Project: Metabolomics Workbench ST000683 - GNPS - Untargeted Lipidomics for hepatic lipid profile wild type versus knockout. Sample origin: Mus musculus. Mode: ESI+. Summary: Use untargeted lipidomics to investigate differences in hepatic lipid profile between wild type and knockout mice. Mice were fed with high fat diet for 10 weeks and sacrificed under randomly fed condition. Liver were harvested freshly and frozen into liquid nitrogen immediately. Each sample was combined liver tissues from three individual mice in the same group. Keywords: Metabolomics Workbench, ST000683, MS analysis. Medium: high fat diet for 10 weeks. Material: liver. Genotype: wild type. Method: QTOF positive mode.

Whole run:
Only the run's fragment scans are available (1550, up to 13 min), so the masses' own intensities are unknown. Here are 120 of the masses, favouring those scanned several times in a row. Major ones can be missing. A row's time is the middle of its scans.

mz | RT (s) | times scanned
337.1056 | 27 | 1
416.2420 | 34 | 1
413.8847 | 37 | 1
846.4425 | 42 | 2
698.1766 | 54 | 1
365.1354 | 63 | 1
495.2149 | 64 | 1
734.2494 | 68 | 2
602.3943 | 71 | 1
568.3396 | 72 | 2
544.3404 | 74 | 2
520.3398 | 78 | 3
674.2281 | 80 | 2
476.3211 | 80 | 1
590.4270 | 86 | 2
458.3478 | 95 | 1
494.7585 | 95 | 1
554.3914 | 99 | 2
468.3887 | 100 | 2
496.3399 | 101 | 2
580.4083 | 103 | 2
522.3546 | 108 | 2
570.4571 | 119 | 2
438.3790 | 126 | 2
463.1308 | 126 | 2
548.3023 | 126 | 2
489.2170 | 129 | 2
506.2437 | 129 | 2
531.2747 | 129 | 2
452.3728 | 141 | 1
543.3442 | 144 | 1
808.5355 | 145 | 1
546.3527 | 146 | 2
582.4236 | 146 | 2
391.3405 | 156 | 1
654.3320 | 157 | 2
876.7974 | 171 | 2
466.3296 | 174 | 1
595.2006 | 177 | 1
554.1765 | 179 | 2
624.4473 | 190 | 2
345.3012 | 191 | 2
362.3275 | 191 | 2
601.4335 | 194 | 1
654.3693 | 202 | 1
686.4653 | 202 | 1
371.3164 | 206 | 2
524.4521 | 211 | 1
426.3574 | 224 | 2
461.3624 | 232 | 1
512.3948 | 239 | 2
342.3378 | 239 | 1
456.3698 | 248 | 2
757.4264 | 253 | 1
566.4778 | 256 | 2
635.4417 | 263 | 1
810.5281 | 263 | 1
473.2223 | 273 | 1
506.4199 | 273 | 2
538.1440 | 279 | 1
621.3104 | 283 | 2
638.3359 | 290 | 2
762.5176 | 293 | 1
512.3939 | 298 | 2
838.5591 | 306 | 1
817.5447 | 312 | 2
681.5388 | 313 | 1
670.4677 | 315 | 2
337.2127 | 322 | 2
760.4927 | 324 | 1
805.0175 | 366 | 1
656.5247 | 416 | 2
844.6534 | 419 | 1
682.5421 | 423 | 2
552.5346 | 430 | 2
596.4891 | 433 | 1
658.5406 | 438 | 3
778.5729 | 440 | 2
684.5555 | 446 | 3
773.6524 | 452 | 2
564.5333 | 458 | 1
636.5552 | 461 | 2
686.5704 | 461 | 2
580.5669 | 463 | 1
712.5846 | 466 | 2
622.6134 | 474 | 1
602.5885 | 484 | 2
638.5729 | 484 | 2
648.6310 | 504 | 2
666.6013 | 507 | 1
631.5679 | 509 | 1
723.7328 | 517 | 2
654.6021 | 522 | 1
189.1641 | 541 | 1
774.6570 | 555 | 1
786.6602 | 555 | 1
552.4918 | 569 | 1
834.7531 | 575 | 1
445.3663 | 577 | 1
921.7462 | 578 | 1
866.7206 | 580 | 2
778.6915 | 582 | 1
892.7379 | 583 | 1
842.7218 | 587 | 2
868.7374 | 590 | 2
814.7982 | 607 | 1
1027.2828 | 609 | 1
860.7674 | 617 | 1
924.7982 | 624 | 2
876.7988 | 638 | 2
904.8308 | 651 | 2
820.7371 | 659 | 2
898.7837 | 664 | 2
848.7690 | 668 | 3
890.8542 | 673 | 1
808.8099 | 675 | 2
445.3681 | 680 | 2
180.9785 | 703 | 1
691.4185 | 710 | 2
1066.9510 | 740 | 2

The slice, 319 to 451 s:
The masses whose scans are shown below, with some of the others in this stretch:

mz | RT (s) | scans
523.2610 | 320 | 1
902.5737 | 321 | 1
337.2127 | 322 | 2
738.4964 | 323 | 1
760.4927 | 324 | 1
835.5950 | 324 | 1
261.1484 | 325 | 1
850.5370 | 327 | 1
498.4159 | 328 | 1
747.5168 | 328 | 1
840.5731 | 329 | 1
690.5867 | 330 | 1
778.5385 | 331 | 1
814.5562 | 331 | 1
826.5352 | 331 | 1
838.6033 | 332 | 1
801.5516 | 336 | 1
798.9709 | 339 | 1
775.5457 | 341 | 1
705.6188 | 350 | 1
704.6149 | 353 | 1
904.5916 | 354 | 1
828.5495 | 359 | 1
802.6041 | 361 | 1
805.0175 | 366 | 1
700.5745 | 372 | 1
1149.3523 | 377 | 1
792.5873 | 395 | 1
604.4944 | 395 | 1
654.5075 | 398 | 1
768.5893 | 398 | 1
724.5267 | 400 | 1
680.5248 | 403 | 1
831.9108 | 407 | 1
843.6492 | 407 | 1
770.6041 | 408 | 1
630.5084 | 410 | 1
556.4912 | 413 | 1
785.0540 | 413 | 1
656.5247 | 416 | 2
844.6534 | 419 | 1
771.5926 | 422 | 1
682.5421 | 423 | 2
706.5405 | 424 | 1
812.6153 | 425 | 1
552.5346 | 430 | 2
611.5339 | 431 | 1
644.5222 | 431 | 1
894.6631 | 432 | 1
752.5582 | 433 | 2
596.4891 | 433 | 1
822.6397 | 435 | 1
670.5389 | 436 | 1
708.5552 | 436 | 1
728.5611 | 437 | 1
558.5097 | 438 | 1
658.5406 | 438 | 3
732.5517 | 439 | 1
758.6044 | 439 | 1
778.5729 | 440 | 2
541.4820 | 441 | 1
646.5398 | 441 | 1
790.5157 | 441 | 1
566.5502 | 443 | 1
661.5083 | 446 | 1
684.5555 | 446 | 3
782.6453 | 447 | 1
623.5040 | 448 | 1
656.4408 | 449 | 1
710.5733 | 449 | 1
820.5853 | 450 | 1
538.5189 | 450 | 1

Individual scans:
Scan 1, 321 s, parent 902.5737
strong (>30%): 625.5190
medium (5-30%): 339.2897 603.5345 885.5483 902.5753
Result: C47H85NO13P+; most likely C47H81O13P as [M+NH4]+. No structure assigned. Estimated probability 1.00. Likely class: Glycerophospholipids.
Peak assignments: 339.2897: C21H39O3+; 603.5345: C39H71O4+; 885.5483: C47H82O13P+ (NH3 lost); 902.5753: C47H85NO13P+ precursor

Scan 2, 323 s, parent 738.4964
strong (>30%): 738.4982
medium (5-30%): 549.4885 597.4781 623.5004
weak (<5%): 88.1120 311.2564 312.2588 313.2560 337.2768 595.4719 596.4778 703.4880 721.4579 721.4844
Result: Neutral losses: C2H8NO4P to 597.4781. By mass alone: 88.1120 C5H14N+.

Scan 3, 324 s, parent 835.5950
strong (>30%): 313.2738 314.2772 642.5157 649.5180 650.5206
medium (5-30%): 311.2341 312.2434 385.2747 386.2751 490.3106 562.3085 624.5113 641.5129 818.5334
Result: A weak lead: PE 42:7, C47H80NO8P, [M+NH4]+. Estimated probability 0.59.
Peak assignments: 313.2738: C19H37O3+; 490.3106: C28H45NO4P+

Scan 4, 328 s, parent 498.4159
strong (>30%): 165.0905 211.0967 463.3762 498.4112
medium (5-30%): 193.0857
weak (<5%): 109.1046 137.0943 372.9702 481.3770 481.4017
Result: C29H56NO5+; most likely C29H52O5 as [M+NH4]+. No structure assigned. Estimated probability 0.98.
Peak assignments: 165.0905: C10H13O2+; 193.0857: C11H13O3+; 211.0967: C11H15O4+; 463.3762: C29H51O4+ (H2O + NH3 lost); 498.4112: C29H56NO5+ precursor

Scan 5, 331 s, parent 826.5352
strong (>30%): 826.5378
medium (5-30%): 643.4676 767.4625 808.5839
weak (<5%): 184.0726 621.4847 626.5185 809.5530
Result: C46H78NNaO8P+; most likely C46H78NO8P as [M+Na]+. No structure assigned. Estimated probability 0.97.
Peak assignments: 767.4625: C43H69NaO8P+ (C3H9N lost); 826.5378: C46H78NNaO8P+ precursor

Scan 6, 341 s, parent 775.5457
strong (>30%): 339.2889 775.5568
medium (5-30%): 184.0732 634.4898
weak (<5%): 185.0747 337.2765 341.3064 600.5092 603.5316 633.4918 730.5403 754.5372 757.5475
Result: Ion formula probably C42H80O10P+.
Peak assignments: 337.2765: C21H37O3+; 339.2889: C21H39O3+; 341.3064: C21H41O3+; 603.5316: C39H71O4+ (C3H9O6P lost); 775.5568: C42H80O10P+ precursor

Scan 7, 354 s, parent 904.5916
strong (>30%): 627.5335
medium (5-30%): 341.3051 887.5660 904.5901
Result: C47H87NO13P+; most likely C47H83O13P as [M+NH4]+. No structure assigned. Estimated probability 0.99.
Peak assignments: 341.3051: C21H41O3+; 627.5335: C41H71O4+; 887.5660: C47H84O13P+ (NH3 lost); 904.5901: C47H87NO13P+ precursor

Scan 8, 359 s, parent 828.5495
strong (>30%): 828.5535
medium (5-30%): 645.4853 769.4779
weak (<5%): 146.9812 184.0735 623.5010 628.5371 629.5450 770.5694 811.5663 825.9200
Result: C46H80NNaO8P+; most likely C46H80NO8P as [M+Na]+. No structure assigned. Estimated probability 0.92. Likely class: Glycerophospholipids.
Peak assignments: 769.4779: C43H71NaO8P+ (C3H9N lost); 828.5535: C46H80NNaO8P+ precursor

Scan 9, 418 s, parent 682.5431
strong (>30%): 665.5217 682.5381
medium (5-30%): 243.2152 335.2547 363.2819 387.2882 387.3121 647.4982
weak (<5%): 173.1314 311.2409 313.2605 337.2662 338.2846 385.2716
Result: Composition C43H72NO5+; not identified further. This scan alone may not settle the call.

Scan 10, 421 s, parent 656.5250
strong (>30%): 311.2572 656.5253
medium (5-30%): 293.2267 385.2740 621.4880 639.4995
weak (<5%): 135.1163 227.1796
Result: [M+NH4]+ of DG 16:1_22:6, C41H66O5 (rule-based lipid annotation).
Peak assignments: 293.2267: C22H29+; 311.2572: C19H35O3+; 385.2740: C25H37O3+; 621.4880: C41H65O4+ (H2O + NH3 lost); 639.4995: C41H67O5+ (NH3 lost); 656.5253: C41H70NO5+ precursor

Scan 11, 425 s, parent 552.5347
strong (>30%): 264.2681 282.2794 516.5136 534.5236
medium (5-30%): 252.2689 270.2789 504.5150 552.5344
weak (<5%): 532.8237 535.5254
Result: ceramide; Cer 18:1;O2/17:0; C35H69NO3; [M+H]+.
Peak assignments: 252.2689: C17H34N+; 264.2681: C18H34N+; 270.2789: C17H36NO+; 282.2794: C18H36NO+; 504.5150: C34H66NO+ (CH4O2 lost); 516.5136: C35H66NO+ (2 H2O lost); 534.5236: C35H68NO2+ (H2O lost); 552.5344: C35H70NO3+ precursor

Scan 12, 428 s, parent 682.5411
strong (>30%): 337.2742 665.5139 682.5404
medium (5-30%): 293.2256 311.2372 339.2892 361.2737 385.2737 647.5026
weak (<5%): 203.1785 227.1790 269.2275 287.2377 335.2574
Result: Fragments are those of a diacylglycerol. Mass fits DG 40:8, C43H68O5, as [M+NH4]+.
Peak assignments: 269.2275: C20H29+; 293.2256: C22H29+; 311.2372: C22H31O+; 337.2742: C21H37O3+; 339.2892: C21H39O3+; 361.2737: C23H37O3+; 385.2737: C25H37O3+; 647.5026: C43H67O4+ (H2O + NH3 lost); 665.5139: C43H69O5+ (NH3 lost); 682.5404: C43H72NO5+ precursor

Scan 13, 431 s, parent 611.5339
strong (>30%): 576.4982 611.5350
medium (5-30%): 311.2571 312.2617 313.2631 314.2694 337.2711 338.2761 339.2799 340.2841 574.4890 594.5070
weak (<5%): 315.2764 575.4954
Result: Neutral losses: NH3 to 594.5070, H2O + NH3 to 576.4982.

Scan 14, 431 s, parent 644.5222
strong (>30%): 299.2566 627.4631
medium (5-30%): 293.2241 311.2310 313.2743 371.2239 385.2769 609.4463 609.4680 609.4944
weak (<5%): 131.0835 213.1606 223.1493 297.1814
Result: The fragments point to diacylglycerol: DG 15:0_22:6, C40H66O5, [M+NH4]+. Chain lengths come from the fragments; sn-positions and double-bond positions are open.
Peak assignments: 299.2566: C18H35O3+; 313.2743: C19H37O3+; 385.2769: C25H37O3+

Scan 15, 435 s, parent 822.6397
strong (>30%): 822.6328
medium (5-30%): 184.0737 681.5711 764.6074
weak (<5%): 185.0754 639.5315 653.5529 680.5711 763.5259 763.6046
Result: [M+H]+ of PC O-40:5, C48H88NO7P (rule-based lipid annotation).
Peak assignments: 184.0737: C5H15NO4P+; 763.6046: C46H84O6P+ (C2H5NO lost); 764.6074: C46H85O6P+•; 822.6328: C48H89NO7P+ precursor

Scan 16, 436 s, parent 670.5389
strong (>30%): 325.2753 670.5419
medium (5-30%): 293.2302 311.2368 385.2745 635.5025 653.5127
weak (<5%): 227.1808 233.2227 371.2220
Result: Level 3: DG 17:1_22:6 | C42H68O5 | [M+NH4]+.
Peak assignments: 311.2368: C22H31O+; 325.2753: C20H37O3+; 385.2745: C25H37O3+; 635.5025: C42H67O4+ (H2O + NH3 lost); 653.5127: C42H69O5+ (NH3 lost); 670.5419: C42H72NO5+ precursor

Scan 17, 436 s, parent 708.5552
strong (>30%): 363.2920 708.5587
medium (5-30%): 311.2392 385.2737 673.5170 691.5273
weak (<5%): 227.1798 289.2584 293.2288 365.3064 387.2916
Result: Composition C45H74NO5+; not identified further. Estimated probability 1.00. Likely class: Glycerolipids.
Peak assignments: 293.2288: C22H29+; 311.2392: C22H31O+; 365.3064: C23H41O3+; 385.2737: C25H37O3+; 673.5170: C45H69O4+ (H2O + NH3 lost); 691.5273: C45H71O5+ (NH3 lost); 708.5587: C45H74NO5+ precursor

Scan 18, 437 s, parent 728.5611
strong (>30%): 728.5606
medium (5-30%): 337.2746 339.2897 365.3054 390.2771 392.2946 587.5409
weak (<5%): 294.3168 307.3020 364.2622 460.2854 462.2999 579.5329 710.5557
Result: Lipid PE O-36:3 (C41H78NO7P, [M+H]+); chains and positions are not fixed. Estimated probability 0.95.
Peak assignments: 307.3020: C21H39O+; 337.2746: C21H37O3+; 339.2897: C21H39O3+; 365.3054: C23H41O3+; 460.2854: C23H43NO6P+; 579.5329: C37H71O4+ (C4H8NO3P lost); 587.5409: C39H71O3+ (C2H8NO4P lost); 728.5606: C41H79NO7P+ precursor

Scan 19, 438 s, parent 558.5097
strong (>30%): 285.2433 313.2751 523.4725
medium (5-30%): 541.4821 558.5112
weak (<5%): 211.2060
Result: Fragments are those of a diacylglycerol. Mass fits DG 14:0_16:0, C33H64O5, as [M+NH4]+.
Peak assignments: 285.2433: C17H33O3+; 313.2751: C19H37O3+; 523.4725: C33H63O4+ (H2O + NH3 lost); 541.4821: C33H65O5+ (NH3 lost); 558.5112: C33H68NO5+ precursor

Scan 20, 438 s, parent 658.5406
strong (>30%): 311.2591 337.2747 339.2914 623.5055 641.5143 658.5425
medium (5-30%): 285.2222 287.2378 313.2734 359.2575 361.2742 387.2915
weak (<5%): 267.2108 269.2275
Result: Fragments are those of a diacylglycerol. Mass fits DG 38:6, C41H68O5, as [M+NH4]+.
Peak assignments: 267.2108: C20H27+; 269.2275: C20H29+; 285.2222: C20H29O+; 287.2378: C20H31O+; 311.2591: C19H35O3+; 313.2734: C19H37O3+; 337.2747: C21H37O3+; 339.2914: C21H39O3+; 359.2575: C23H35O3+; 361.2742: C23H37O3+; 387.2915: C25H39O3+; 623.5055: C41H67O4+ (H2O + NH3 lost); 641.5143: C41H69O5+ (NH3 lost); 658.5425: C41H72NO5+ precursor

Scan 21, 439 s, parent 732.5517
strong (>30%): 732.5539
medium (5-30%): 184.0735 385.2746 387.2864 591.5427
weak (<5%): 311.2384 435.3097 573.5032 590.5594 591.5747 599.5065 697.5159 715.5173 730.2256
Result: Lipid PE 35:1 (C40H78NO8P, [M+H]+); chains and positions are not fixed. Estimated probability 0.90.
Peak assignments: 184.0735: C5H15NO4P+; 311.2384: C22H31O+; 385.2746: C25H37O3+; 573.5032: C34H70O4P+ (C6H9NO4 lost); 591.5747: C39H75O3+ (CH4NO5P lost); 599.5065: C39H67O4+; 697.5159: C40H74O7P+ (H2O + NH3 lost); 732.5539: C40H79NO8P+ precursor

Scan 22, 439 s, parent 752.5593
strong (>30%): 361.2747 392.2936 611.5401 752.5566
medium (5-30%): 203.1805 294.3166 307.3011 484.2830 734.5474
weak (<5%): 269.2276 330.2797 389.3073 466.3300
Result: Lipid PE O-38:5 (C43H78NO7P, [M+H]+); chains and positions are not fixed. Estimated probability 0.99.
Peak assignments: 203.1805: C15H23+; 269.2276: C20H29+; 294.3166: C20H40N+; 307.3011: C21H39O+; 361.2747: C23H37O3+; 484.2830: C25H43NO6P+; 611.5401: C41H71O3+ (C2H8NO4P lost); 734.5474: C43H77NO6P+ (H2O lost); 752.5566: C43H79NO7P+ precursor

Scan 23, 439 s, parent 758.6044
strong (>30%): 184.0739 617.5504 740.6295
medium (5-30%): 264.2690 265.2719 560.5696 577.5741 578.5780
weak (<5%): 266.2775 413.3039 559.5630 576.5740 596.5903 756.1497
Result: Ion formula probably C43H85NO7P+. This spectrum alone may not be enough to confirm it. Estimated probability 0.69.
Peak assignments: 184.0739: C5H15NO4P+; 264.2690: C18H34N+; 576.5740: C38H74NO2+ (C5H11O5P lost); 577.5741: C42H73+; 617.5504: C40H73O4+

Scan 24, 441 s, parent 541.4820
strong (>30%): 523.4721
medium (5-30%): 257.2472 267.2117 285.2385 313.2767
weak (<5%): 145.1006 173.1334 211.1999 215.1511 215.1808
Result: Elutes with scan 19, and together they fit one molecule, C33H64O5, as [M+NH4]+ there and [M+H]+ here. So this ion is probably C33H65O5+.
Peak assignments: 257.2472: C16H33O2+; 267.2117: C20H27+; 523.4721: C33H63O4+ (H2O lost)

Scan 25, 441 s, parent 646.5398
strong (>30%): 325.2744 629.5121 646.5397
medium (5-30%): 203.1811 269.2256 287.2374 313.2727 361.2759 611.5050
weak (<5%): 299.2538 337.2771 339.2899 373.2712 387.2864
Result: [M+NH4]+ of DG 17:1_20:4, C40H68O5 (rule-based lipid annotation).
Peak assignments: 203.1811: C15H23+; 269.2256: C20H29+; 287.2374: C20H31O+; 313.2727: C19H37O3+; 325.2744: C20H37O3+; 361.2759: C23H37O3+; 611.5050: C40H67O4+ (H2O + NH3 lost); 629.5121: C40H69O5+ (NH3 lost); 646.5397: C40H72NO5+ precursor

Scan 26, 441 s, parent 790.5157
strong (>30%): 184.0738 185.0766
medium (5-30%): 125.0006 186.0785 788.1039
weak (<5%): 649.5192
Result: Likely the lipid PE O-38:5 (C43H78NO7P, [M+K]+). This ion alone may not settle the call. Estimated probability 0.76.

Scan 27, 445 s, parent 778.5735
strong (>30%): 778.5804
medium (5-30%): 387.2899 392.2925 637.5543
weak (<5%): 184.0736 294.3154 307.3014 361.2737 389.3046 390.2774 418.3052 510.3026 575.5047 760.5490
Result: Composition C45H81NO7P+; not identified further. Estimated probability 1.00.
Peak assignments: 184.0736: C5H15NO4P+; 361.2737: C23H37O3+; 387.2899: C25H39O3+; 389.3046: C25H41O3+; 392.2925: C20H43NO4P+; 575.5047: C37H67O4+; 778.5804: C45H81NO7P+ precursor

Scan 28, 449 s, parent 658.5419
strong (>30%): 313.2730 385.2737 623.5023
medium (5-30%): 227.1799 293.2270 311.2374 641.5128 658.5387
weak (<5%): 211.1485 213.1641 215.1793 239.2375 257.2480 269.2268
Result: Fragments are those of a diacylglycerol. Mass fits DG 16:0_22:6, C41H68O5, as [M+NH4]+. Double-bond positions are not determined.
Peak assignments: 227.1799: C17H23+; 257.2480: C16H33O2+; 293.2270: C22H29+; 311.2374: C22H31O+; 313.2730: C19H37O3+; 385.2737: C25H37O3+; 623.5023: C41H67O4+ (H2O + NH3 lost); 641.5128: C41H69O5+ (NH3 lost); 658.5387: C41H72NO5+ precursor

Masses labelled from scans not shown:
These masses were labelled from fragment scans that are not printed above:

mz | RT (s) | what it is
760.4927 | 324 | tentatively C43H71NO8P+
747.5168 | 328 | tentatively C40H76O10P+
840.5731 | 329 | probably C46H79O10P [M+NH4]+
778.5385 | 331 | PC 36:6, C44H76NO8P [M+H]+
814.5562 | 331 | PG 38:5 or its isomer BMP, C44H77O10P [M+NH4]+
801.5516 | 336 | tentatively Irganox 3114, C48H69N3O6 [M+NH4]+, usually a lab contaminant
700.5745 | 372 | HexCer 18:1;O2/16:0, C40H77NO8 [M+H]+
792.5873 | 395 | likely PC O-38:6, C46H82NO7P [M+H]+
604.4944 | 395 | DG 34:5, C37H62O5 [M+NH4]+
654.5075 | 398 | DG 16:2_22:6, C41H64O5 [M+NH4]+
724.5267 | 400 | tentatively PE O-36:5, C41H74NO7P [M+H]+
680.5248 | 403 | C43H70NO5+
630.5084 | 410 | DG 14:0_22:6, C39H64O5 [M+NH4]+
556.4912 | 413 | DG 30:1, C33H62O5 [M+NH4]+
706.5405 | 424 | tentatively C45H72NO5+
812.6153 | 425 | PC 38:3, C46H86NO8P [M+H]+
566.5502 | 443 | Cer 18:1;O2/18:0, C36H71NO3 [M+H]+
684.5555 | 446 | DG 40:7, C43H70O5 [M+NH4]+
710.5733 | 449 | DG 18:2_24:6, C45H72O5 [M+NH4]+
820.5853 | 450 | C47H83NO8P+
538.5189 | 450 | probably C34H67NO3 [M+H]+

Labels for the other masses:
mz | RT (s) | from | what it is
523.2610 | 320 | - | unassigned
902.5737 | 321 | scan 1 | probably C47H81O13P [M+NH4]+
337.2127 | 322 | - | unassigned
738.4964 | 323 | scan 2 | unassigned
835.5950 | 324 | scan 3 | tentatively PE 42:7, C47H80NO8P [M+NH4]+
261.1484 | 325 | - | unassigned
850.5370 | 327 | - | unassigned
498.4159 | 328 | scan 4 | probably C29H52O5 [M+NH4]+
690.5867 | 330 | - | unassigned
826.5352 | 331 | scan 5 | probably C46H78NO8P [M+Na]+
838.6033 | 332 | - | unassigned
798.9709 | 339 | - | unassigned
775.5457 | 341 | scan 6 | tentatively C42H80O10P+
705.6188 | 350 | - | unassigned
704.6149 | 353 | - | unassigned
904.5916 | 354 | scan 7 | probably C47H83O13P [M+NH4]+
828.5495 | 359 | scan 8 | probably C46H80NO8P [M+Na]+
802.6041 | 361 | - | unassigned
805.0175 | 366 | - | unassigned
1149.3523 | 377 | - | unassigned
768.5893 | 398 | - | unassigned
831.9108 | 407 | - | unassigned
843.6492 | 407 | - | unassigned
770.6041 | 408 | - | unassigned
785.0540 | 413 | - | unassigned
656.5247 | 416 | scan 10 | DG 16:1_22:6, C41H66O5 [M+NH4]+
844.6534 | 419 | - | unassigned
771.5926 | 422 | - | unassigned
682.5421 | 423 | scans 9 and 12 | DG 40:8, C43H68O5 [M+NH4]+
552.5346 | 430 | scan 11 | Cer 18:1;O2/17:0, C35H69NO3 [M+H]+
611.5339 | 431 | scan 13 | unassigned
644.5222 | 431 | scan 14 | DG 15:0_22:6, C40H66O5 [M+NH4]+
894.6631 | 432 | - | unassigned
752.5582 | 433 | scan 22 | PE O-38:5, C43H78NO7P [M+H]+
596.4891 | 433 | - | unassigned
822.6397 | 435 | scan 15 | PC O-40:5, C48H88NO7P [M+H]+
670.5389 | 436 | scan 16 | DG 17:1_22:6, C42H68O5 [M+NH4]+
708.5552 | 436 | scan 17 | C45H74NO5+
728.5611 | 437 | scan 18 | PE O-36:3, C41H78NO7P [M+H]+
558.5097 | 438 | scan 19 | DG 14:0_16:0, C33H64O5 [M+NH4]+
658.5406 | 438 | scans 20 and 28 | DG 38:6, C41H68O5 [M+NH4]+
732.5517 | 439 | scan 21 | PE 35:1, C40H78NO8P [M+H]+
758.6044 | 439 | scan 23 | tentatively C43H85NO7P+
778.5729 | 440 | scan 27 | C45H81NO7P+
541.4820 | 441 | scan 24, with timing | probably [M+H]+ of the molecule that gives 558.5097 (DG 14:0_16:0)
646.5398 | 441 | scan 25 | DG 17:1_20:4, C40H68O5 [M+NH4]+
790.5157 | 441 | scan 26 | likely PE O-38:5, C43H78NO7P [M+K]+
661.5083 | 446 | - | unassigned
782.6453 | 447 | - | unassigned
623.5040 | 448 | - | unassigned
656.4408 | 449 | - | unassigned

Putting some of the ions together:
- At 438 s, 2 masses probably come from one molecule, DG 14:0_16:0 (C33H64O5): 558.5097 [M+NH4]+ and 541.4820 [M+H]+.